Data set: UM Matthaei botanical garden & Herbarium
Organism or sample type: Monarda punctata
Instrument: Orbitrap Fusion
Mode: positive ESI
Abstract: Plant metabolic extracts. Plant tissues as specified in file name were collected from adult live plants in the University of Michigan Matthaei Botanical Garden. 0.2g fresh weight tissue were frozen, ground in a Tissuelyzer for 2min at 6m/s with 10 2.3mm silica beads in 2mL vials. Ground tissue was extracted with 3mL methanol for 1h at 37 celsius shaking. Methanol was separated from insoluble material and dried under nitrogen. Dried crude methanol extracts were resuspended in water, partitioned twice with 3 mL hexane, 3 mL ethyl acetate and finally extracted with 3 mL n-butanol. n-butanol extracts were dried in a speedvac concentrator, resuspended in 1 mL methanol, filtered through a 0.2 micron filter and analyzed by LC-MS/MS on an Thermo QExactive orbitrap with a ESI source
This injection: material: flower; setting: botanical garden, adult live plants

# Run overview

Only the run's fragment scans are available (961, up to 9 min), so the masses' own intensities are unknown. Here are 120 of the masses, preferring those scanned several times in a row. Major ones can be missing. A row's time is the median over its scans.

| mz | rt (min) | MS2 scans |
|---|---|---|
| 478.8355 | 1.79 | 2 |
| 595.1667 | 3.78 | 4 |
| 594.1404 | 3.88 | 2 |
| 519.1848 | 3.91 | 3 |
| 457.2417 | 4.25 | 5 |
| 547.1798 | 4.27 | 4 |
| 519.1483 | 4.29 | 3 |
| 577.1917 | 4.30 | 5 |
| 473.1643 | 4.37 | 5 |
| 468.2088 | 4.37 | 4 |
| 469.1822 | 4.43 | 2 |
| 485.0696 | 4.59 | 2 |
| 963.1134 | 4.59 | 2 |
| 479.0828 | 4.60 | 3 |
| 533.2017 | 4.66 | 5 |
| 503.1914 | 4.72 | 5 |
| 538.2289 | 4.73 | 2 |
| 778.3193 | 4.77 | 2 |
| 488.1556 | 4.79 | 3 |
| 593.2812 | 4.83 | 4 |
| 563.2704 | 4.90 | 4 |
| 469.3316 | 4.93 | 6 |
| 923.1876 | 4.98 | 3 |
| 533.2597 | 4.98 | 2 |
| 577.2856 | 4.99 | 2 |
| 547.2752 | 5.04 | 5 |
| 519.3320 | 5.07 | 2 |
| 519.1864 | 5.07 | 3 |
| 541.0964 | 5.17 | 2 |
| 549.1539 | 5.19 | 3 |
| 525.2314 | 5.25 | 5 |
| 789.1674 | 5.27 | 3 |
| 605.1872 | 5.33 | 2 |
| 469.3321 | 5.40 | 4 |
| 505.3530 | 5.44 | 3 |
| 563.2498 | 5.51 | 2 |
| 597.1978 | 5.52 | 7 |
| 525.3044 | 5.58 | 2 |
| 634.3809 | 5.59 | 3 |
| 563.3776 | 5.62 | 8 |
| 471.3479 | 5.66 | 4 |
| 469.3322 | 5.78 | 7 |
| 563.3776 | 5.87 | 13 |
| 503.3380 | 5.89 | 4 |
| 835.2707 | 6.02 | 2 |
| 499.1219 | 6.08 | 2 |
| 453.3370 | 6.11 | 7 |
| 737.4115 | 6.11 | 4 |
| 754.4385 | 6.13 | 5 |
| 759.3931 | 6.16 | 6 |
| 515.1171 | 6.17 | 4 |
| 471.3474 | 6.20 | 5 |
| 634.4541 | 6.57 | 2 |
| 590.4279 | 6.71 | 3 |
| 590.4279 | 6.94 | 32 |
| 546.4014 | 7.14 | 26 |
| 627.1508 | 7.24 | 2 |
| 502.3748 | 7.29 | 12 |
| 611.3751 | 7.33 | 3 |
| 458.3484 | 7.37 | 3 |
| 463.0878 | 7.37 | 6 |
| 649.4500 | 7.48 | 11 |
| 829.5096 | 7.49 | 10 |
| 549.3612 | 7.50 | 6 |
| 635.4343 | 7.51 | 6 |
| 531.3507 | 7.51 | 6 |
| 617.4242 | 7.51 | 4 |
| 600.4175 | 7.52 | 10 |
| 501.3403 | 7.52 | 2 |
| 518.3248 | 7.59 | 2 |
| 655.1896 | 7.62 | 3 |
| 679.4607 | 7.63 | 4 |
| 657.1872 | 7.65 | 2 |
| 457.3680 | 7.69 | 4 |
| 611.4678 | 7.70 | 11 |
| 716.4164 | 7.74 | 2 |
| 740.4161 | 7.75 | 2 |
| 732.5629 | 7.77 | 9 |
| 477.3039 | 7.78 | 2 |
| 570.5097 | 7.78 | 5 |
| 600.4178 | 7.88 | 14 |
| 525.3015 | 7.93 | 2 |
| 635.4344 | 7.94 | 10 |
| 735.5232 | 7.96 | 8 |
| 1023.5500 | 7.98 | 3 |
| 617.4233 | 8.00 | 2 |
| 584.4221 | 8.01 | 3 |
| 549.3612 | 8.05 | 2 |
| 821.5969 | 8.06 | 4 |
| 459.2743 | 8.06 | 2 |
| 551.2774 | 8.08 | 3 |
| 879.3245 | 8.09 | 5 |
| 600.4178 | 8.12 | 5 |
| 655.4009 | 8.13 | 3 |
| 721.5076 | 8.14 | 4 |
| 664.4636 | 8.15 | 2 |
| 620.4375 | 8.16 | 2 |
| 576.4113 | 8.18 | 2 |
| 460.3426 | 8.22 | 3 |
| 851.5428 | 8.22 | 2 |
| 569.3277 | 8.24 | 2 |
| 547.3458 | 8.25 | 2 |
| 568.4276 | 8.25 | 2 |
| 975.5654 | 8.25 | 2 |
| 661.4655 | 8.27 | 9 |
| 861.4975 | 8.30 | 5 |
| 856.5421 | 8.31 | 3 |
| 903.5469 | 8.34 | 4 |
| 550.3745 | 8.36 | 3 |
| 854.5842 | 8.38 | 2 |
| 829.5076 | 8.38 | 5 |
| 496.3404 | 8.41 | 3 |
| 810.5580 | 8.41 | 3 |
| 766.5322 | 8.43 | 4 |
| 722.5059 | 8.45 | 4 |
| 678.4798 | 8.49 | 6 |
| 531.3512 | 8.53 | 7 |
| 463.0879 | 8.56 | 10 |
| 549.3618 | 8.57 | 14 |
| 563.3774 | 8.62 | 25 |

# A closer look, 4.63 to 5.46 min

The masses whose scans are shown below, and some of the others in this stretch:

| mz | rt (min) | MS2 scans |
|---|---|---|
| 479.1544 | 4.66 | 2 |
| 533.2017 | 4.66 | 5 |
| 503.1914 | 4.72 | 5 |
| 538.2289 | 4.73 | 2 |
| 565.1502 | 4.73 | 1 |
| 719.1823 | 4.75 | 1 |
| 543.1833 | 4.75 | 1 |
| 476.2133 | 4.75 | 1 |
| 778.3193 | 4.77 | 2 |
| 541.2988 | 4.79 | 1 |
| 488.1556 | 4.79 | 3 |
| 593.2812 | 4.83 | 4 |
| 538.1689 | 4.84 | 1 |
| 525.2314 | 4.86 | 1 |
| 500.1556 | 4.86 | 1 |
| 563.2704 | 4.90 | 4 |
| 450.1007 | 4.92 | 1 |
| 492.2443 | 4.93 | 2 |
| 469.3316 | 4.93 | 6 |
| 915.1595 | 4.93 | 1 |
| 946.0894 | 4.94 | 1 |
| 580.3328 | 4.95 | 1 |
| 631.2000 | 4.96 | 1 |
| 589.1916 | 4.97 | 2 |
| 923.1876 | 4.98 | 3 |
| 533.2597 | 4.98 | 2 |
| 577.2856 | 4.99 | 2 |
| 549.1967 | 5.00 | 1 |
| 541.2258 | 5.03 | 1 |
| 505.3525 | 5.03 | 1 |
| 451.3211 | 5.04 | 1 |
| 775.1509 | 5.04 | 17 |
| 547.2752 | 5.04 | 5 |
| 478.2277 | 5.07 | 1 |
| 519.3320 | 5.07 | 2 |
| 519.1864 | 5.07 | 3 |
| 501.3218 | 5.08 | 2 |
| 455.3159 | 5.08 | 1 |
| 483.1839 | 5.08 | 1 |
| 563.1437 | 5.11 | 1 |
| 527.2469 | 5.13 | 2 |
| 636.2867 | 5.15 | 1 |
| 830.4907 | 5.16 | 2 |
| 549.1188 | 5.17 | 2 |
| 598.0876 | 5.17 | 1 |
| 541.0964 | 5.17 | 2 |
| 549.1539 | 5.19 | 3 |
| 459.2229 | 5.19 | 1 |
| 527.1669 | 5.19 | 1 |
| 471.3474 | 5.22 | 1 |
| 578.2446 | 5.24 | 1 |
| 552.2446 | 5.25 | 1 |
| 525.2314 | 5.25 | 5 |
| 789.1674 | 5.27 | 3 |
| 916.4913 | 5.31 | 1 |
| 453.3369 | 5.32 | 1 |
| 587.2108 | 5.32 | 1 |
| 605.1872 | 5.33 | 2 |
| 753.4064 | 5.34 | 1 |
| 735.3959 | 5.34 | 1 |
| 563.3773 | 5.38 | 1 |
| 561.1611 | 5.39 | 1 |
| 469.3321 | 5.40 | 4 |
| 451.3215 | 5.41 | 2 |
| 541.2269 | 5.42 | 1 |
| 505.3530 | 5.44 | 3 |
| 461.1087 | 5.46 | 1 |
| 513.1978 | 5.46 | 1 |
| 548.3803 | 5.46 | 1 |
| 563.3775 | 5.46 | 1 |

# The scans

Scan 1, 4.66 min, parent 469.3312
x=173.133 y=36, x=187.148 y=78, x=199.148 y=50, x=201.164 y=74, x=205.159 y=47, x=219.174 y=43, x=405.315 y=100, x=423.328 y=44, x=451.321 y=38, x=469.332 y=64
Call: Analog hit: a known compound | C=C(C)C1CCC2(C(=O)O)CCC3(C)C(CCC4C5(C)CCC(=O)C(C)(C)C5C(O)CC43C)C12 | [M+H]+ | delta -2.0157 | -H2. Ion C30H45O4+, neutral C30H44O4. The scaffold is a hypothesis.
Peak formulas, by exact mass:
173.133 C13H17+
187.148 C14H19+
199.148 C15H19+
201.164 C15H21+
205.159 C14H21O+
219.174 C15H23O+
405.315 C29H41O+ loss of CH2O2 + H2O
451.321 C30H43O3+ loss of H2O
469.332 C30H45O4+ (precursor)

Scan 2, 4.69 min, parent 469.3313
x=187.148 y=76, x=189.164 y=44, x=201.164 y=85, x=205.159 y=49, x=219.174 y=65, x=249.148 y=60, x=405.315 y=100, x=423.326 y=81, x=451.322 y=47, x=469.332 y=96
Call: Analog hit: Asiatic Acid | CC1CCC2(C(=O)O)CCC3(C)C(=CCC4C5(C)CC(O)C(O)C(C)(CO)C5CCC43C)C2C1C | [M+H-H2O]+ | delta -2.0157 | -H2. That gives C30H45O4+. The link is tentative.
Peak formulas, by exact mass:
187.148 C14H19+
189.164 C14H21+
201.164 C15H21+
205.159 C14H21O+
219.174 C15H23O+
405.315 C29H41O+ loss of CH2O2 + H2O
423.326 C29H43O2+ loss of CH2O2
451.322 C30H43O3+ loss of H2O
469.332 C30H45O4+ (precursor)

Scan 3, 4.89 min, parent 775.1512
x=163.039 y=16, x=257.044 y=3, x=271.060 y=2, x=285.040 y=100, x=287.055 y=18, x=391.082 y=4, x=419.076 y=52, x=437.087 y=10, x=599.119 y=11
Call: Best ion formula, uncertain: C38H31O18+. Confidence 0.83.
Peak formulas, by exact mass:
163.039 C9H7O3+
285.040 C15H9O6+
287.055 C15H11O6+
391.082 C22H15O7+
419.076 C23H15O8+
437.087 C23H17O9+
599.119 C32H23O12+

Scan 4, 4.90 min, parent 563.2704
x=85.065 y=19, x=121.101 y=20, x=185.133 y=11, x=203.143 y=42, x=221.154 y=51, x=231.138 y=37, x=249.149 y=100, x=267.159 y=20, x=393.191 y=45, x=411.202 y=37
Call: C26H43O13+; most likely C26H42O13 as [M+H]+. No structure assigned. Confidence 0.91.
Peak formulas, by exact mass:
85.065 C5H9O+
121.101 C9H13+
185.133 C14H17+
203.143 C14H19O+
221.154 C14H21O2+
231.138 C15H19O2+
249.149 C15H21O3+
267.159 C15H23O4+
411.202 C21H31O8+

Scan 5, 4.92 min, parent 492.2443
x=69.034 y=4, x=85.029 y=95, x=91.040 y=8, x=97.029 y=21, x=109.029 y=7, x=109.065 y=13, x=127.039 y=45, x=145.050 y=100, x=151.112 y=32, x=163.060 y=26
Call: C22H38NO11+; most likely C22H34O11 as [M+NH4]+. No structure assigned. Confidence 1.00.
Peak formulas, by exact mass:
69.034 C4H5O+
85.029 C4H5O2+
91.040 C3H7O3+
97.029 C5H5O2+
109.029 C6H5O2+
109.065 C7H9O+
127.039 C6H7O3+
145.050 C6H9O4+
151.112 C10H15O+
163.060 C6H11O5+

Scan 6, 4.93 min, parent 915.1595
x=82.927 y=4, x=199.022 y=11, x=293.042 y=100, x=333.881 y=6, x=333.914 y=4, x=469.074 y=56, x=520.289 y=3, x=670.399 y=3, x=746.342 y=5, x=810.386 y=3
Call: Best ion formula, uncertain: C42H36NaO22+. Confidence 0.84.
Peak formulas, by exact mass:
199.022 C6H8NaO6+
293.042 C15H10NaO5+
469.074 C21H18NaO11+

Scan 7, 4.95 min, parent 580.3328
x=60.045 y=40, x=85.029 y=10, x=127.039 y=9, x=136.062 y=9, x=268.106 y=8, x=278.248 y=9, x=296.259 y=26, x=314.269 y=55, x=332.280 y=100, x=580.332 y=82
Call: Ion formula C27H50NO12+; adduct and structure open. Confidence 0.98. Class: Fatty Acyls.
Peak formulas, by exact mass:
60.045 C2H6NO+
85.029 C4H5O2+
127.039 C6H7O3+
278.248 C18H32NO+
296.259 C18H34NO2+
314.269 C18H36NO3+
332.280 C18H38NO4+
580.332 C27H50NO12+ (precursor)

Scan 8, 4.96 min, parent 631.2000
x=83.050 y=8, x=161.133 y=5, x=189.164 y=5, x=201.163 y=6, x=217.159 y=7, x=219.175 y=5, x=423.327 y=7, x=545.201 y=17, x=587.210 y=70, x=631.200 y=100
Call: C29H36NaO14+; most likely C29H36O14 as [M+Na]+. No structure assigned. Confidence 0.96.
Peak formulas, by exact mass:
83.050 C5H7O+
161.133 C12H17+
189.164 C14H21+
201.163 C15H21+
217.159 C15H21O+
219.175 C15H23O+
587.210 C28H36NaO12+ loss of CO2
631.200 C29H36NaO14+ (precursor)
Ranked candidates for C29H36O14 [M+Na]+:
COc1cc(C2c3cc(O)c(OC)cc3CC(CO)C2COC2OC(COC(=O)CC(=O)O)C(O)C(O)C2O)ccc1O (in silico), p=6%
COc1cc(C2Oc3c(OC)cc(CCCO)cc3C2COC2OC(COC(=O)CC(=O)O)C(O)C(O)C2O)ccc1O (in silico), p=4%
CC1(C)CCCC2(C=O)C1=C(O)C(=O)C1=CC3CC(OC(=O)C3COC3OC(COC(=O)CC(=O)O)C(O)C(O)C3O)C12 (in silico), p=3%
not listed, p=87%

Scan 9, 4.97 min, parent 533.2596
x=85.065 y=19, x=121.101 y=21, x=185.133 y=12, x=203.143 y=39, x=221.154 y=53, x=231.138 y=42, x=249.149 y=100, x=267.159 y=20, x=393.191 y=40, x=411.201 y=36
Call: C25H41O12+; most likely C25H40O12 as [M+H]+. No structure assigned. Confidence 0.93.
Peak formulas, by exact mass:
85.065 C5H9O+
121.101 C9H13+
185.133 C14H17+
203.143 C14H19O+
221.154 C14H21O2+
231.138 C15H19O2+
249.149 C15H21O3+
267.159 C15H23O4+
411.201 C21H31O8+

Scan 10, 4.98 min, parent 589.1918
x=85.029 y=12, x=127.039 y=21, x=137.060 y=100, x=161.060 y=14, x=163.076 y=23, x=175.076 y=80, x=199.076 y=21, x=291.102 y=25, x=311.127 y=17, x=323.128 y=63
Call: Ion formula C29H33O13+; adduct and structure open. Confidence 0.99.
Peak formulas, by exact mass:
85.029 C4H5O2+
127.039 C6H7O3+
137.060 C8H9O2+
161.060 C10H9O2+
163.076 C10H11O2+
175.076 C11H11O2+
199.076 C13H11O2+
291.102 C19H15O3+
311.127 C19H19O4+
323.128 C20H19O4+

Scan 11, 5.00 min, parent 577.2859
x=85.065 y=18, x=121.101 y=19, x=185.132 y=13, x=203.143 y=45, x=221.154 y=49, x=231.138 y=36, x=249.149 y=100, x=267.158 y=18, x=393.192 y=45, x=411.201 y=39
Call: Best ion formula, uncertain: C27H45O13+. Confidence 0.59.
Peak formulas, by exact mass:
85.065 C5H9O+
121.101 C9H13+
185.132 C14H17+
203.143 C14H19O+
221.154 C14H21O2+
231.138 C15H19O2+
249.149 C15H21O3+
267.158 C15H23O4+
411.201 C21H31O8+

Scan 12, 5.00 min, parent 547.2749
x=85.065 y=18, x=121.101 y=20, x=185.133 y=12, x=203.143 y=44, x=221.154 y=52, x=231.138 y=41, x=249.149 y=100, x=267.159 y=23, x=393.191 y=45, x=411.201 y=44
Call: C26H43O12+; most likely C26H42O12 as [M+H]+. No structure assigned. Confidence 0.76.
Peak formulas, by exact mass:
85.065 C5H9O+
121.101 C9H13+
185.133 C14H17+
203.143 C14H19O+
221.154 C14H21O2+
231.138 C15H19O2+
249.149 C15H21O3+
267.159 C15H23O4+
411.201 C21H31O8+

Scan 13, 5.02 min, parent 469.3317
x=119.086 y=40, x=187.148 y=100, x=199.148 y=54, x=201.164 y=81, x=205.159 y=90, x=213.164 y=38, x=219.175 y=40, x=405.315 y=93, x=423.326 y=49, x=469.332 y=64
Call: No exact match. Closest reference: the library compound, C=C(C)C1CCC2(C(=O)O)CCC3(C)C(CCC4C5(C)CCC(=O)C(C)(C)C5C(O)CC43C)C12 ([M+H]+ 471.3469), shifted by -2.0157 (-H2). Ion C30H45O4+, neutral C30H44O4. Most simply two fewer hydrogens (one more ring or double bond), position undetermined. The link is tentative.
Peak formulas, by exact mass:
119.086 C9H11+
187.148 C14H19+
199.148 C15H19+
201.164 C15H21+
205.159 C14H21O+
213.164 C16H21+
219.175 C15H23O+
405.315 C29H41O+ loss of CH2O2 + H2O
469.332 C30H45O4+ (precursor)

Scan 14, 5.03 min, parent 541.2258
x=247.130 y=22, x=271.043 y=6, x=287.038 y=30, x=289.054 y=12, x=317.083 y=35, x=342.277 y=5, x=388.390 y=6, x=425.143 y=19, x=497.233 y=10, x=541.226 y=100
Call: Best ion formula, uncertain: C24H38NaO12+. Confidence 0.80.
Peak formulas, by exact mass:
247.130 C13H20NaO3+
271.043 C9H12NaO8+
287.038 C9H12NaO9+
317.083 C11H18NaO9+
425.143 C18H26NaO10+
541.226 C24H38NaO12+ (precursor)

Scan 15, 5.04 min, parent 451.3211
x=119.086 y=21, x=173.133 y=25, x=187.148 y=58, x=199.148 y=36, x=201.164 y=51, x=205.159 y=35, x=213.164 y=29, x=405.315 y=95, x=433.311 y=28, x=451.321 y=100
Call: Ion formula C30H43O3+; adduct and structure open. Confidence 1.00.
Peak formulas, by exact mass:
119.086 C9H11+
173.133 C13H17+
187.148 C14H19+
199.148 C15H19+
201.164 C15H21+
205.159 C14H21O+
213.164 C16H21+
405.315 C29H41O+ loss of CH2O2
433.311 C30H41O2+ loss of H2O
451.321 C30H43O3+ (precursor)

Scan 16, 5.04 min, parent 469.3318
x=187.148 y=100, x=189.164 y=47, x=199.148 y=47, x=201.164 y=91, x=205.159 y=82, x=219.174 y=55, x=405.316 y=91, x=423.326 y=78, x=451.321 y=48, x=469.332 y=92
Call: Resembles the [M+H]+ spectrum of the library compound (C=C(C)C1CCC2(C(=O)O)CCC3(C)C(CCC4C5(C)CCC(=O)C(C)(C)C5C(O)CC43C)C12, m/z 471.3469); the precursor differs by -H2. That gives C30H44O4 ([M+H]+). The formula is firmer than the structure.
Peak formulas, by exact mass:
187.148 C14H19+
189.164 C14H21+
199.148 C15H19+
201.164 C15H21+
205.159 C14H21O+
219.174 C15H23O+
405.316 C29H41O+ loss of CH2O2 + H2O
451.321 C30H43O3+ loss of H2O
469.332 C30H45O4+ (precursor)

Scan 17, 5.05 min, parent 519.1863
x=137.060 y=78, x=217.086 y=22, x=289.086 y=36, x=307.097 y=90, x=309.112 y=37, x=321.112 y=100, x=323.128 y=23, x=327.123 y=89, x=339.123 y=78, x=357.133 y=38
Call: Ion formula C26H31O11+; adduct and structure open. Confidence 0.98.
Peak formulas, by exact mass:
137.060 C8H9O2+
217.086 C13H13O3+
307.097 C19H15O4+
309.112 C19H17O4+
321.112 C20H17O4+
323.128 C20H19O4+
327.123 C19H19O5+
339.123 C20H19O5+
357.133 C20H21O6+

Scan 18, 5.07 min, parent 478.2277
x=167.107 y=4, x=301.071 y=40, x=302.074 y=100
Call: Ion formula C21H36NO11+; adduct and structure open. This scan alone may not settle the call.

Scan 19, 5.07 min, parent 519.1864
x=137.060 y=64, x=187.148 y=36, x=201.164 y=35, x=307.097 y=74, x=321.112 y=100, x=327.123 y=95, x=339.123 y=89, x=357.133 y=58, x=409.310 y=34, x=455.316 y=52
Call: Ion formula C26H31O11+; adduct and structure open. Confidence 0.96.
Peak formulas, by exact mass:
137.060 C8H9O2+
187.148 C14H19+
201.164 C15H21+
307.097 C19H15O4+
321.112 C20H17O4+
327.123 C19H19O5+
339.123 C20H19O5+
357.133 C20H21O6+

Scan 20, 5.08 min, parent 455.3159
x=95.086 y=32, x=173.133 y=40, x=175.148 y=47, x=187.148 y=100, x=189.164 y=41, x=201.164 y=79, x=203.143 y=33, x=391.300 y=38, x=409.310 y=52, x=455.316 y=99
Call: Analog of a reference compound (C=C(C)C1CCC2(C(=O)O)CCC3(C)C(CCC4C5(C)CCC(=O)C(C)(C)C5C(O)CC43C)C12); mass difference -16.0313, -CH4. So [M+H]+ of C29H42O4. The formula is firmer than the structure.
Peak formulas, by exact mass:
95.086 C7H11+
173.133 C13H17+
175.148 C13H19+
187.148 C14H19+
189.164 C14H21+
201.164 C15H21+
203.143 C14H19O+
391.300 C28H39O+ loss of CH2O2 + H2O
455.316 C29H43O4+ (precursor)

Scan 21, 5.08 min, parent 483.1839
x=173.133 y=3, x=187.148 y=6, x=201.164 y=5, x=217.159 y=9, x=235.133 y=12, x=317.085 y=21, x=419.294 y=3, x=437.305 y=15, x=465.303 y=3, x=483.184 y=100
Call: Best ion formula, uncertain: C23H31O11+. This scan alone may not settle the call. Confidence 0.58.
Peak formulas, by exact mass:
173.133 C13H17+
187.148 C14H19+
201.164 C15H21+
217.159 C15H21O+
235.133 C14H19O3+
483.184 C23H31O11+ (precursor)

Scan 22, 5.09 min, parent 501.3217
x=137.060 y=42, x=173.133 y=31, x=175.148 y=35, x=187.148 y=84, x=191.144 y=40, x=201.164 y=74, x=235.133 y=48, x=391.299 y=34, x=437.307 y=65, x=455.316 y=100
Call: Ion formula C30H45O6+; adduct and structure open. Confidence 1.00.
Peak formulas, by exact mass:
137.060 C8H9O2+
173.133 C13H17+
175.148 C13H19+
187.148 C14H19+
191.144 C13H19O+
201.164 C15H21+
235.133 C14H19O3+
391.299 C28H39O+
437.307 C29H41O3+ loss of CH2O2 + H2O
455.316 C29H43O4+ loss of CH2O2

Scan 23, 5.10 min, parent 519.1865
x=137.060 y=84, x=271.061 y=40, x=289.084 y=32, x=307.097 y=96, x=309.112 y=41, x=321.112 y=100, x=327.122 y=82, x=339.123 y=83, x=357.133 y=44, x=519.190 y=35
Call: Ion formula C26H31O11+; adduct and structure open. Confidence 0.98.
Peak formulas, by exact mass:
137.060 C8H9O2+
271.061 C15H11O5+
307.097 C19H15O4+
309.112 C19H17O4+
321.112 C20H17O4+
327.122 C19H19O5+
339.123 C20H19O5+
357.133 C20H21O6+
519.190 C26H31O11+ (precursor)

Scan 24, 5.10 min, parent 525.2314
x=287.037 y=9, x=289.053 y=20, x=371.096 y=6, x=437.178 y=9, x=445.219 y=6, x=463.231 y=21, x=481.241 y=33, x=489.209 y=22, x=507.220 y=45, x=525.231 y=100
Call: C24H38NaO11+; most likely C24H38O11 as [M+Na]+. No structure assigned. Confidence 0.96.
Peak formulas, by exact mass:
287.037 C9H12NaO9+
289.053 C9H14NaO9+
371.096 C14H20NaO10+
437.178 C20H30NaO9+ loss of C4H8O2
445.219 C23H34NaO7+ loss of CH4O4
463.231 C23H36NaO8+ loss of CH2O3
481.241 C23H38NaO9+ loss of CO2
507.220 C24H36NaO10+ loss of H2O
525.231 C24H38NaO11+ (precursor)

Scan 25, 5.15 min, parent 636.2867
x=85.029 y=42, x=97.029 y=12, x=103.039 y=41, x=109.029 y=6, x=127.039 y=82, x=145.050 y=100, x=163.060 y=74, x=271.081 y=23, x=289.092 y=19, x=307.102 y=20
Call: Best ion formula, uncertain: C28H46NO15+. Confidence 0.79.
Peak formulas, by exact mass:
85.029 C4H5O2+
97.029 C5H5O2+
103.039 C4H7O3+
109.029 C6H5O2+
127.039 C6H7O3+
145.050 C6H9O4+
163.060 C6H11O5+
271.081 C12H15O7+
289.092 C12H17O8+
307.102 C12H19O9+

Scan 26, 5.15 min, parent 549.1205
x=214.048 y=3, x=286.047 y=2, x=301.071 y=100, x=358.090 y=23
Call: C25H25O14+; most likely C25H24O14 as [M+H]+. No structure assigned. This scan alone may not settle the call. Confidence 0.81.
Peak formulas, by exact mass:
301.071 C16H13O6+
358.090 C15H18O10+•

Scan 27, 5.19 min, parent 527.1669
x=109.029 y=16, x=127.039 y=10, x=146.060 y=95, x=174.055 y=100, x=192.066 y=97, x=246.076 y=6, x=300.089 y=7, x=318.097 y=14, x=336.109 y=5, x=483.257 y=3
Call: By mass alone: 127.039 C6H7O3+, 109.029 C6H5O2+.

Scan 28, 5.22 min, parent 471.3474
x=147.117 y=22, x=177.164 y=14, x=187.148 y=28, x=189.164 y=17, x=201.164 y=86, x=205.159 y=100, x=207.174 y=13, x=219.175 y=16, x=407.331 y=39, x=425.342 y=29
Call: Ion formula C30H47O4+; adduct and structure open. Confidence 1.00. Class: Prenol lipids.
Peak formulas, by exact mass:
147.117 C11H15+
177.164 C13H21+
187.148 C14H19+
189.164 C14H21+
201.164 C15H21+
205.159 C14H21O+
207.174 C14H23O+
219.175 C15H23O+
407.331 C29H43O+ loss of CH2O2 + H2O
425.342 C29H45O2+ loss of CH2O2

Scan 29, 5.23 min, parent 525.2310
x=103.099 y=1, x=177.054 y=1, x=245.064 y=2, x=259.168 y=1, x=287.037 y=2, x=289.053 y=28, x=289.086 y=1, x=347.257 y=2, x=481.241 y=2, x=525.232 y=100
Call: C24H38NaO11+; most likely C24H38O11 as [M+Na]+. No structure assigned. Confidence 0.93.
Peak formulas, by exact mass:
245.064 C8H14NaO7+
259.168 C15H24NaO2+
287.037 C9H12NaO9+
289.053 C9H14NaO9+
481.241 C23H38NaO9+ loss of CO2
525.232 C24H38NaO11+ (precursor)

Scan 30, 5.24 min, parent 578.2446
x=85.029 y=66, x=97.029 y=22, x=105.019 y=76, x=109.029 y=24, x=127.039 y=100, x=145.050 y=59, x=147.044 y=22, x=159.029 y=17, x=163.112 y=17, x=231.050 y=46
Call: C25H40NO14+; most likely C25H36O14 as [M+NH4]+. No structure assigned. Confidence 0.98. Class: Organooxygen compounds.
Peak formulas, by exact mass:
85.029 C4H5O2+
97.029 C5H5O2+
105.019 C3H5O4+
109.029 C6H5O2+
127.039 C6H7O3+
145.050 C6H9O4+
147.044 C9H7O2+
159.029 C6H7O5+
163.112 C11H15O+
231.050 C9H11O7+

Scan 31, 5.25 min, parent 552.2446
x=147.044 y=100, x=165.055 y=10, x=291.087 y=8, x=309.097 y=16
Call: C27H38NO11+; most likely C27H34O11 as [M+NH4]+. No structure assigned. Confidence 1.00.
Peak formulas, by exact mass:
147.044 C9H7O2+
165.055 C9H9O3+
291.087 C15H15O6+
309.097 C15H17O7+
Ranked candidates for C27H34O11 [M+NH4]+:
O=C(O)CC1CCC(=O)C1CC=CCCOC1OC(COC(=O)C=Cc2ccc(O)cc2)C(O)C(O)C1O (in silico), p=15%
not listed, p=85%

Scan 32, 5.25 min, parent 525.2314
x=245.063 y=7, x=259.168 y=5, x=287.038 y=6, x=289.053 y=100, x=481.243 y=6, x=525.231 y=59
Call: C24H38NaO11+; most likely C24H38O11 as [M+Na]+. No structure assigned. Confidence 0.95.
Peak formulas, by exact mass:
245.063 C8H14NaO7+
259.168 C15H24NaO2+
287.038 C9H12NaO9+
289.053 C9H14NaO9+
481.243 C23H38NaO9+ loss of CO2
525.231 C24H38NaO11+ (precursor)

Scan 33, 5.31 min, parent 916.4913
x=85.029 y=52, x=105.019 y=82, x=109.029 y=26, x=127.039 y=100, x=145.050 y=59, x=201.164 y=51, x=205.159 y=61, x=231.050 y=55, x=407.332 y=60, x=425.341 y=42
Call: Ion formula C45H74NO18+; adduct and structure open. Confidence 0.99.
Peak formulas, by exact mass:
85.029 C4H5O2+
105.019 C3H5O4+
109.029 C6H5O2+
127.039 C6H7O3+
145.050 C6H9O4+
201.164 C15H21+
205.159 C14H21O+
231.050 C9H11O7+
407.332 C29H43O+
425.341 C29H45O2+

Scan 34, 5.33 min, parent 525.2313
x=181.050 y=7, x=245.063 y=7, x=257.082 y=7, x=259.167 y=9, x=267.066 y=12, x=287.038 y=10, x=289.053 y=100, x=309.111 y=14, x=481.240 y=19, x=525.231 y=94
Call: C24H38NaO11+; most likely C24H38O11 as [M+Na]+. No structure assigned. Confidence 0.90.
Peak formulas, by exact mass:
181.050 C9H9O4+
245.063 C8H14NaO7+
257.082 C15H13O4+
259.167 C15H24NaO2+
267.066 C16H11O4+
287.038 C9H12NaO9+
289.053 C9H14NaO9+
481.240 C23H38NaO9+ loss of CO2
525.231 C24H38NaO11+ (precursor)

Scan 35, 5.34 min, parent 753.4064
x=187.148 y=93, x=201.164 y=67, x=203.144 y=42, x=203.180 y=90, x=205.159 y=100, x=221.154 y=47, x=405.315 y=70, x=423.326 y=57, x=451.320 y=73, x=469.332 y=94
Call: C39H61O14+; most likely C39H60O14 as [M+H]+. No structure assigned. Confidence 0.95.
Peak formulas, by exact mass:
187.148 C14H19+
201.164 C15H21+
203.144 C14H19O+
203.180 C15H23+
205.159 C14H21O+
221.154 C14H21O2+
405.315 C29H41O+
423.326 C29H43O2+
451.320 C30H43O3+
469.332 C30H45O4+

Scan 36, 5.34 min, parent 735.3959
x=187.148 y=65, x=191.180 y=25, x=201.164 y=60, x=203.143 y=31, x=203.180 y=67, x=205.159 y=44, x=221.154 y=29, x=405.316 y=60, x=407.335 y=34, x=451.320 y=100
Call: Comes out with scan 35, and the two masses fit one molecule, C39H60O14, as [M+H]+ there and [M+H-H2O]+ here. So this ion is probably C39H59O13+.
Peak formulas, by exact mass:
187.148 C14H19+
191.180 C14H23+
201.164 C15H21+
203.143 C14H19O+
203.180 C15H23+
205.159 C14H21O+
221.154 C14H21O2+
405.316 C29H41O+
451.320 C30H43O3+

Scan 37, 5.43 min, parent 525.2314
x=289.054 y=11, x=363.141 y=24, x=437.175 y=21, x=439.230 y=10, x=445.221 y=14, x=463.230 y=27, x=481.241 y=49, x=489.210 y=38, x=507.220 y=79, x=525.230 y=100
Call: C24H38NaO11+; most likely C24H38O11 as [M+Na]+. No structure assigned. Confidence 0.96.
Peak formulas, by exact mass:
289.054 C9H14NaO9+
363.141 C17H24NaO7+
439.230 C21H36NaO8+ loss of C3H2O3
445.221 C23H34NaO7+ loss of CH4O4
463.230 C23H36NaO8+ loss of CH2O3
481.241 C23H38NaO9+ loss of CO2
507.220 C24H36NaO10+ loss of H2O
525.230 C24H38NaO11+ (precursor)

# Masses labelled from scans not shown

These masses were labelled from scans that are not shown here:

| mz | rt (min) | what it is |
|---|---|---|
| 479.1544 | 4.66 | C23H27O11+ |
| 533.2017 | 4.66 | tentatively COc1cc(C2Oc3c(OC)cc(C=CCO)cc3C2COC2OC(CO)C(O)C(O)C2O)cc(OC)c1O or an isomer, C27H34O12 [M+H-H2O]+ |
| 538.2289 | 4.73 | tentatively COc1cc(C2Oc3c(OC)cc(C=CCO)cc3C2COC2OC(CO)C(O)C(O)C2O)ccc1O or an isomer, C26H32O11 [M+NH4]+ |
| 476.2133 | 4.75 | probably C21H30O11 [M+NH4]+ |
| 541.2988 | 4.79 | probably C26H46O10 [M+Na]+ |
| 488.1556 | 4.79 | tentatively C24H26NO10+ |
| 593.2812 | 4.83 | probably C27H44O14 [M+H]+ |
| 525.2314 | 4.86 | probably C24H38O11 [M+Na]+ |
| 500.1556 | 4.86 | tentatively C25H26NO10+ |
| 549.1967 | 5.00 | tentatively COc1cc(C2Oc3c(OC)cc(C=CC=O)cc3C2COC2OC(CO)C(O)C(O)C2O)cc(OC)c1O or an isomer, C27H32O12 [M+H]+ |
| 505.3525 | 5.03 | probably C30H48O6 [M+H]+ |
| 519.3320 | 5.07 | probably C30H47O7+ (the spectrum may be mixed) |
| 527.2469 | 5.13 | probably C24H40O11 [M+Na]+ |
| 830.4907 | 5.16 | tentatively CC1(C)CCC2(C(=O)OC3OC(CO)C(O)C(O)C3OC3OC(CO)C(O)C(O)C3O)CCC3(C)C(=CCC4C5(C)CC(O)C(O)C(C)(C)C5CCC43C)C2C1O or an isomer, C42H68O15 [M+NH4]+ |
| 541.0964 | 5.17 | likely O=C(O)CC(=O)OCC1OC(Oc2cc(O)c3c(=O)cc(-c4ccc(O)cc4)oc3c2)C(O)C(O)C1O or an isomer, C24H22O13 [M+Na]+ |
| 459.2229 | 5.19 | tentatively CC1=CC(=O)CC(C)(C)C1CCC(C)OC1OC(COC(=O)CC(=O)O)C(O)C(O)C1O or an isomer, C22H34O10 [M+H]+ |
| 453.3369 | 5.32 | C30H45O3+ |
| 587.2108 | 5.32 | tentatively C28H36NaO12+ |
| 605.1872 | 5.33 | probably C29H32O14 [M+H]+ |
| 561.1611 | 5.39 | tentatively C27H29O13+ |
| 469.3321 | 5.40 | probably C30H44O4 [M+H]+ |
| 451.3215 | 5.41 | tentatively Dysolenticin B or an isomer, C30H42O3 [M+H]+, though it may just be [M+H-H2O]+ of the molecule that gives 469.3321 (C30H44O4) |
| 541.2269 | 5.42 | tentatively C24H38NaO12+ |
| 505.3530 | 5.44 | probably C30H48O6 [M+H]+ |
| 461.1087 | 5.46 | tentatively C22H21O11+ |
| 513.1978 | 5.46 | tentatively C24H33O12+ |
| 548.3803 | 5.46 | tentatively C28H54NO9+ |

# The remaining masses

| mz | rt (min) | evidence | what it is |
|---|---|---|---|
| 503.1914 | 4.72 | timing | probably [M+H-H2O]+ of the molecule that gives 538.2289 (C26H32O11) |
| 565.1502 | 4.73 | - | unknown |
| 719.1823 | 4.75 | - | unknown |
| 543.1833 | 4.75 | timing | probably [M+Na]+ of the molecule that gives 538.2289 (C26H32O11) |
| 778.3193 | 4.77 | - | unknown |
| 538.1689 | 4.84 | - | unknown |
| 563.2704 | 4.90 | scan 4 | probably C26H42O13 [M+H]+ |
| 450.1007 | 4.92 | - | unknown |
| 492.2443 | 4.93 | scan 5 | probably C22H34O11 [M+NH4]+ |
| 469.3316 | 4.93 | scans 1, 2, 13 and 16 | probably C30H44O4 [M+H]+ |
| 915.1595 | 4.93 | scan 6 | tentatively C42H36NaO22+ |
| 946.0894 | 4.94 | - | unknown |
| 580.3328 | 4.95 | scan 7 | C27H50NO12+ |
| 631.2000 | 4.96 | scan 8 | probably C29H36O14 [M+Na]+ |
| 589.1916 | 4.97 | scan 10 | C29H33O13+ |
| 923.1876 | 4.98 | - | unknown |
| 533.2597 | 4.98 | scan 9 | probably C25H40O12 [M+H]+ |
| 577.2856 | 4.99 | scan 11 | tentatively C27H45O13+ |
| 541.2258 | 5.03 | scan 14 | tentatively C24H38NaO12+ |
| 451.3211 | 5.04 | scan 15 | C30H43O3+ |
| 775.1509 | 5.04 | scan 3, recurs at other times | tentatively C38H31O18+ (perhaps background, or a peak's tail) |
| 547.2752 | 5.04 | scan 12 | probably C26H42O12 [M+H]+ |
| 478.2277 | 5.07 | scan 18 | probably C21H36NO11+ |
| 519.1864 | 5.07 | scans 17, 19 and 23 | C26H31O11+ |
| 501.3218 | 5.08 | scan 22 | C30H45O6+ |
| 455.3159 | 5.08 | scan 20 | probably C29H42O4 [M+H]+ |
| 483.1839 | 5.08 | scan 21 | tentatively C23H31O11+ |
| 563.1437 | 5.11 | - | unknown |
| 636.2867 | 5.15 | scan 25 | tentatively C28H46NO15+ |
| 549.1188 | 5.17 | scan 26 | probably C25H24O14 [M+H]+ |
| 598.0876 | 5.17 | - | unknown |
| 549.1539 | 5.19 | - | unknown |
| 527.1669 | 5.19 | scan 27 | unknown |
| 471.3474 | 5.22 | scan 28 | C30H47O4+ |
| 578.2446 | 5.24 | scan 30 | probably C25H36O14 [M+NH4]+ |
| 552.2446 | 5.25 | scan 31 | probably C27H34O11 [M+NH4]+ |
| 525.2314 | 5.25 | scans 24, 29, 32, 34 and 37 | probably C24H38O11 [M+Na]+ |
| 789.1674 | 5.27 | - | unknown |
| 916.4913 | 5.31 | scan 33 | C45H74NO18+ |
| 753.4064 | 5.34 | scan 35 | probably C39H60O14 [M+H]+ |
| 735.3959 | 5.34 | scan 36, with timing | probably [M+H-H2O]+ of the molecule that gives 753.4064 (C39H60O14) |
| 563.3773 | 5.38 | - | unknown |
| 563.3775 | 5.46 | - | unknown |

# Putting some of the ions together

- At 4.73 min, 3 masses probably come from one molecule, tentatively COc1cc(C2Oc3c(OC)cc(C=CCO)cc3C2COC2OC(CO)C(O)C(O)C2O)ccc1O or an isomer (C26H32O11): 538.2289 [M+NH4]+, 543.1833 [M+Na]+ and 503.1914 [M+H-H2O]+.
- At 5.34 min, 2 masses probably come from one molecule, C39H60O14: 753.4064 [M+H]+ and 735.3959 [M+H-H2O]+.